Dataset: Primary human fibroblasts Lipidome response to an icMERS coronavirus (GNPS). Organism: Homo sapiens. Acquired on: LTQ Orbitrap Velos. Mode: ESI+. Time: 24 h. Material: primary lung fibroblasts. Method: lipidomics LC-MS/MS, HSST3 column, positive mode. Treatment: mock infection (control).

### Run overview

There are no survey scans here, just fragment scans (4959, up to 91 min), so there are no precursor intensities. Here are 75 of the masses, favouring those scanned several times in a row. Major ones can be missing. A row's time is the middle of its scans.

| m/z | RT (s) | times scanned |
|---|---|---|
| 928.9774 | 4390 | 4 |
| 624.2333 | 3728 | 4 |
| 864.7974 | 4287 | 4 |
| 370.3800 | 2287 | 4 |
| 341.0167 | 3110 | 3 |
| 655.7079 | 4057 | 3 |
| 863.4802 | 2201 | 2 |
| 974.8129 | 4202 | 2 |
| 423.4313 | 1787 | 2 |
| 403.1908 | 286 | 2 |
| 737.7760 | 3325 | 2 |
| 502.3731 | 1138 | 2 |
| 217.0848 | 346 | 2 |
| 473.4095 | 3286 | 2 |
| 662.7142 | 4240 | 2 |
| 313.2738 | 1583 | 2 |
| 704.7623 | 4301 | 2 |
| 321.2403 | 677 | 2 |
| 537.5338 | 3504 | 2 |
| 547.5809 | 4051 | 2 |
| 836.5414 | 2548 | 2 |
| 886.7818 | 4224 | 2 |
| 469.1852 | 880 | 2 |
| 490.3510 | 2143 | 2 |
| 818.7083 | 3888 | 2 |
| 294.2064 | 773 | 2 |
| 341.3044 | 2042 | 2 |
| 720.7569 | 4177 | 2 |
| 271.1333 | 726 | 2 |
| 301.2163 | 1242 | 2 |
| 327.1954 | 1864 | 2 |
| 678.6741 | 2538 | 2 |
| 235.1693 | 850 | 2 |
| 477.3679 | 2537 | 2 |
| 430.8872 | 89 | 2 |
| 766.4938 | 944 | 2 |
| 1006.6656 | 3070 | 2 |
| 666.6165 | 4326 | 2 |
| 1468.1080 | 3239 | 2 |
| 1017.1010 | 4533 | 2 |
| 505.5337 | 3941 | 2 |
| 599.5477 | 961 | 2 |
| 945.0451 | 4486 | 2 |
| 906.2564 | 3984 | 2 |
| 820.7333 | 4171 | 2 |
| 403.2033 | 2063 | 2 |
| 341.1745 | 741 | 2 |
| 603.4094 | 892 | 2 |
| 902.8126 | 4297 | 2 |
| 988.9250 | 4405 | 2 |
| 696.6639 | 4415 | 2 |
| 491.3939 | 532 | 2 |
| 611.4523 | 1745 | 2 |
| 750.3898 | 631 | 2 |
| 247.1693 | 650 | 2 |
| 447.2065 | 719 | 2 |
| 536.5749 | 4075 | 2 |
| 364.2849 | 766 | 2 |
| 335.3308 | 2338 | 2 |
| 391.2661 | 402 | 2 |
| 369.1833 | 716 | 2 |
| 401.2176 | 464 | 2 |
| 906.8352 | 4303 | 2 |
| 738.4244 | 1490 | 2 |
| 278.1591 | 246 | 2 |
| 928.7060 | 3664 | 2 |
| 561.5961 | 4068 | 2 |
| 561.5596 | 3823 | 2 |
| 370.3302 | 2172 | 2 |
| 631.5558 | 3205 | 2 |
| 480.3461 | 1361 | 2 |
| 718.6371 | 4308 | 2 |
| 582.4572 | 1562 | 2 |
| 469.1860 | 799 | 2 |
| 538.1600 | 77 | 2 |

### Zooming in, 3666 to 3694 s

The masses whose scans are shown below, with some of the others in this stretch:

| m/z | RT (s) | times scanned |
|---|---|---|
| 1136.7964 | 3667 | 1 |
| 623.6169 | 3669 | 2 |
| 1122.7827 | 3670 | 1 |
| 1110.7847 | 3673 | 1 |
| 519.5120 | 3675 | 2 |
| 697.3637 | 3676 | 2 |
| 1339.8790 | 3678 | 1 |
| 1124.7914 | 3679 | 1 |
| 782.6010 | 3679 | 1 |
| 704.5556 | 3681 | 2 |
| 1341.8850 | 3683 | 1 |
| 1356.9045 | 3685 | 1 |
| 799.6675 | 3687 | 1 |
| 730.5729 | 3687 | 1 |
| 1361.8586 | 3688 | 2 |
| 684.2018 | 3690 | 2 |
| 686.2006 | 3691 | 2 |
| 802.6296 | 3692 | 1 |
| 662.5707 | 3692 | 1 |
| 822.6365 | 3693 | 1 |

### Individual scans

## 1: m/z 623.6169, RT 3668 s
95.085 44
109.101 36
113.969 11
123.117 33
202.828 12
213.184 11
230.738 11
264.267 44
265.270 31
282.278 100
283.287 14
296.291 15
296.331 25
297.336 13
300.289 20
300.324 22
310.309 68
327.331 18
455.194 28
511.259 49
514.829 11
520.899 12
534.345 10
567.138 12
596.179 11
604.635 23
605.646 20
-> Reads as inorganic or metal-containing ion. A better scan would help confirm this.

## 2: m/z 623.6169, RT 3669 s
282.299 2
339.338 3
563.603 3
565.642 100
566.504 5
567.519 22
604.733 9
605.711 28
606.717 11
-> Reads as inorganic or metal-containing ion. A better scan would help confirm this.

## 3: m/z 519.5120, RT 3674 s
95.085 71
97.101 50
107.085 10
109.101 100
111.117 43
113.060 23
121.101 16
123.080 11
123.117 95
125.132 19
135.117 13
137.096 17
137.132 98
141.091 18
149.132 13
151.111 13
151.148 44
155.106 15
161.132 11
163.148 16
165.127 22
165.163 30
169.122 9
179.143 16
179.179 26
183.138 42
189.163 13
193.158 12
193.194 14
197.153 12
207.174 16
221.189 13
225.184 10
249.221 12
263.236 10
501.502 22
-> Likely formula C35H66O2 ([M+H]+, ion C35H67O2+).
Peaks: m/z 501.502 C35H65O+; m/z 263.236 C18H31O+; m/z 249.221 C17H29O+; m/z 225.184 C14H25O2+; m/z 221.189 C15H25O+; m/z 207.174 C14H23O+; m/z 197.153 C12H21O2+; m/z 193.194 C14H25+; m/z 193.158 C13H21O+; m/z 189.163 C14H21+; m/z 183.138 C11H19O2+; m/z 179.179 C13H23+; m/z 179.143 C12H19O+; m/z 169.122 C10H17O2+; m/z 165.163 C12H21+; m/z 165.127 C11H17O+; m/z 163.148 C12H19+; m/z 161.132 C12H17+; m/z 155.106 C9H15O2+; m/z 151.148 C11H19+; m/z 151.111 C10H15O+; m/z 149.132 C11H17+; m/z 141.091 C8H13O2+; m/z 137.132 C10H17+; m/z 137.096 C9H13O+; m/z 135.117 C10H15+; m/z 125.132 C9H17+; m/z 123.117 C9H15+; m/z 123.080 C8H11O+; m/z 121.101 C9H13+; m/z 113.060 C6H9O2+; m/z 111.117 C8H15+; m/z 109.101 C8H13+; m/z 107.085 C8H11+; m/z 97.101 C7H13+; m/z 95.085 C7H11+
Chance of each structure for C35H66O2 [M+H]+: CCCCCCCCCCCCCCCCCCCCCCCCCCCCCCC1=CC(C)OC1=O (in silico): 0.12; not listed: 0.88

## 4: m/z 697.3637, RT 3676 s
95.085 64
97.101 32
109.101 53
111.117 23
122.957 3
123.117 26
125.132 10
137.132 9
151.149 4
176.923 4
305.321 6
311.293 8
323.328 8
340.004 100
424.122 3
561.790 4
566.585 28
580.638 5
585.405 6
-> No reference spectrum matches. Formula: undetermined. Low-mass fragments fit 125.132 C9H17+, 111.117 C8H15+, 97.101 C7H13+.

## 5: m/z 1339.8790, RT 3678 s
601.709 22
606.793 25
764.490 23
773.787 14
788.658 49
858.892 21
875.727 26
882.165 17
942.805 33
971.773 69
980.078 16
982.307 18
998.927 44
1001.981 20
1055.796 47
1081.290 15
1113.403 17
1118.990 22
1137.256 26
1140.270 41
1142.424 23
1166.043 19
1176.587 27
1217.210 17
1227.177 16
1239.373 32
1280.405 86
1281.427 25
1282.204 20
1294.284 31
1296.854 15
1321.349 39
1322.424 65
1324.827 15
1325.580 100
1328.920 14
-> Ion formula probably C68H127N2O23+. Another ion of the same compound would help confirm this. Some main peaks are unassigned, so the spectrum may be mixed.

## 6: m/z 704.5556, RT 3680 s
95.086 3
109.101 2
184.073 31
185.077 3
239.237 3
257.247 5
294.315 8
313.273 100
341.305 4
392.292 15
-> Lipid PE O-34:1 (C39H78NO7P, [M+H]+); chains and positions are not fixed. A better scan would help confirm this.
Peaks: m/z 392.292 C20H43NO4P+; m/z 341.305 C21H41O3+; m/z 313.273 C19H37O3+; m/z 294.315 C20H40N+; m/z 257.247 C16H33O2+; m/z 184.073 C5H15NO4P+

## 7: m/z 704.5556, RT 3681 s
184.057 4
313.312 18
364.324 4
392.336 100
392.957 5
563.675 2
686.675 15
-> Ion formula probably C39H79NO7P+.

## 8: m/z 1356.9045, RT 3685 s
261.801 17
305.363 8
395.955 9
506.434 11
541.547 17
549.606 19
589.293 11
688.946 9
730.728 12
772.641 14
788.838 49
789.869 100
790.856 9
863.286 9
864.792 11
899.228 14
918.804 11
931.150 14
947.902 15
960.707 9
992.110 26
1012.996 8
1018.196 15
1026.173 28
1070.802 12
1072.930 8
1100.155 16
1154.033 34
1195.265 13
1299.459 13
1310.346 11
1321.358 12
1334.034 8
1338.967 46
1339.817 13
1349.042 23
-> Ion formula probably C68H130N3O23+. Another ion of the same compound would help confirm this. Some main peaks are unassigned, so the spectrum may be mixed.

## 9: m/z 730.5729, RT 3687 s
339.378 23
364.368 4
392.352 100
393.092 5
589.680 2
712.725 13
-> Ion formula probably C41H81NO7P+.
Peaks: m/z 392.352 C25H46NO2+

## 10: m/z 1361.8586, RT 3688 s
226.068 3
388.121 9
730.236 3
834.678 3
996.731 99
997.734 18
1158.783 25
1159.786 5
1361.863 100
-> Likely formula C68H126N2O23 ([M+Na]+, ion C68H126N2NaO23+).
Peaks: m/z 1361.863 precursor; m/z 1158.783 C60H113NNaO18+
Chance of each structure for C68H126N2O23 [M+Na]+: Gb4Cer d18:1/24:0, CCCCCCCCCCCCCC=CC(O)C(COC1OC(CO)C(OC2OC(CO)C(OC3OC(CO)C(O)C(OC4OC(CO)C(O)C(O)C4NC(C)=O)C3O)C(O)C2O)C(O)C1O)NC(=O)CCCCCCCCCCCCCCCCCCCCCCC: 0.12; not listed: 0.88

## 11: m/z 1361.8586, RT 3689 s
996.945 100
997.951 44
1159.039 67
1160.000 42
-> [M+Na]+ of C68H126N2O23; a weak lead is CCCCCCCCCCCCCC=CC(O)C(COC1OC(CO)C(OC2OC(CO)C(OC3OC(CO)C(O)C(O)C3NC(C)=O)C(OC3OC(CO)C(O)C(O)C3O)C2O)C(O)C1O)NC(=O)CCCCCCCCCCCCCCCCCCCCCCC or something close to it. A better scan would help confirm this.

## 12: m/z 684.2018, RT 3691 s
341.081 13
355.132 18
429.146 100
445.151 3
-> Reads as siloxane background ion. A better scan would help confirm this.

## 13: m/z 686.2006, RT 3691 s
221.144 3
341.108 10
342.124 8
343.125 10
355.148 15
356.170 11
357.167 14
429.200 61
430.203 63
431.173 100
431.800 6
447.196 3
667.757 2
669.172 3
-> Reads as siloxane background ion. A better scan would help confirm this.

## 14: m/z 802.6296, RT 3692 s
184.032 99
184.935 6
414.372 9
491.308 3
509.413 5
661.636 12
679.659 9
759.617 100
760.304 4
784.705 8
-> Ion formula probably C45H89NO8P+.
Peaks: m/z 679.659 C44H87O4+; m/z 509.413 C31H58O3P+; m/z 414.372 C28H48NO+

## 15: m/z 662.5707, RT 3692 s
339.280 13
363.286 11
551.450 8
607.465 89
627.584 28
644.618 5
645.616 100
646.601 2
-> Ion formula probably C41H76NO5+. Some main peaks are unassigned, so the spectrum may be mixed.

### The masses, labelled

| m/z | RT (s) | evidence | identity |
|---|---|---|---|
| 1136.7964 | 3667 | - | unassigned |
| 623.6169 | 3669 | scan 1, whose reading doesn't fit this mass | unassigned |
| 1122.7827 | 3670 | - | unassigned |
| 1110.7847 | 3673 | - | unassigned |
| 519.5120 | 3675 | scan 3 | probably C35H66O2 [M+H]+ |
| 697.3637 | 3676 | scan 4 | unassigned |
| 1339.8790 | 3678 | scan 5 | tentatively C68H127N2O23+ (the spectrum may be mixed) |
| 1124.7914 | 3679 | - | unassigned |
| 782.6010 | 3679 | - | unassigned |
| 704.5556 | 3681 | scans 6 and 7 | likely PE O-34:1, C39H78NO7P [M+H]+ |
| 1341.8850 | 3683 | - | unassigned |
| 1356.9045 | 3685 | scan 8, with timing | probably [M+NH4]+ of the molecule that gives 1361.8586 (C68H126N2O23) |
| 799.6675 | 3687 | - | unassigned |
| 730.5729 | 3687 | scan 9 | tentatively C41H81NO7P+ |
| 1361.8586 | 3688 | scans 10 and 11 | tentatively CCCCCCCCCCCCCC=CC(O)C(COC1OC(CO)C(OC2OC(CO)C(OC3OC(CO)C(O)C(O)C3NC(C)=O)C(OC3OC(CO)C(O)C(O)C3O)C2O)C(O)C1O)NC(=O)CCCCCCCCCCCCCCCCCCCCCCC or an isomer, C68H126N2O23 [M+Na]+ |
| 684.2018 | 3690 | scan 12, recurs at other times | probably a siloxane background ion (perhaps background, or a peak's tail) |
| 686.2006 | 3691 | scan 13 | probably a siloxane background ion |
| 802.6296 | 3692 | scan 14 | tentatively C45H89NO8P+ |
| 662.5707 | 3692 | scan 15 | tentatively C41H76NO5+ (the spectrum may be mixed) |
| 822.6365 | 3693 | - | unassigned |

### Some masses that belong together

- At 3688 s, 2 masses probably come from one molecule, tentatively CCCCCCCCCCCCCC=CC(O)C(COC1OC(CO)C(OC2OC(CO)C(OC3OC(CO)C(O)C(O)C3NC(C)=O)C(OC3OC(CO)C(O)C(O)C3O)C2O)C(O)C1O)NC(=O)CCCCCCCCCCCCCCCCCCCCCCC or an isomer (C68H126N2O23): 1361.8586 [M+Na]+ and 1356.9045 [M+NH4]+.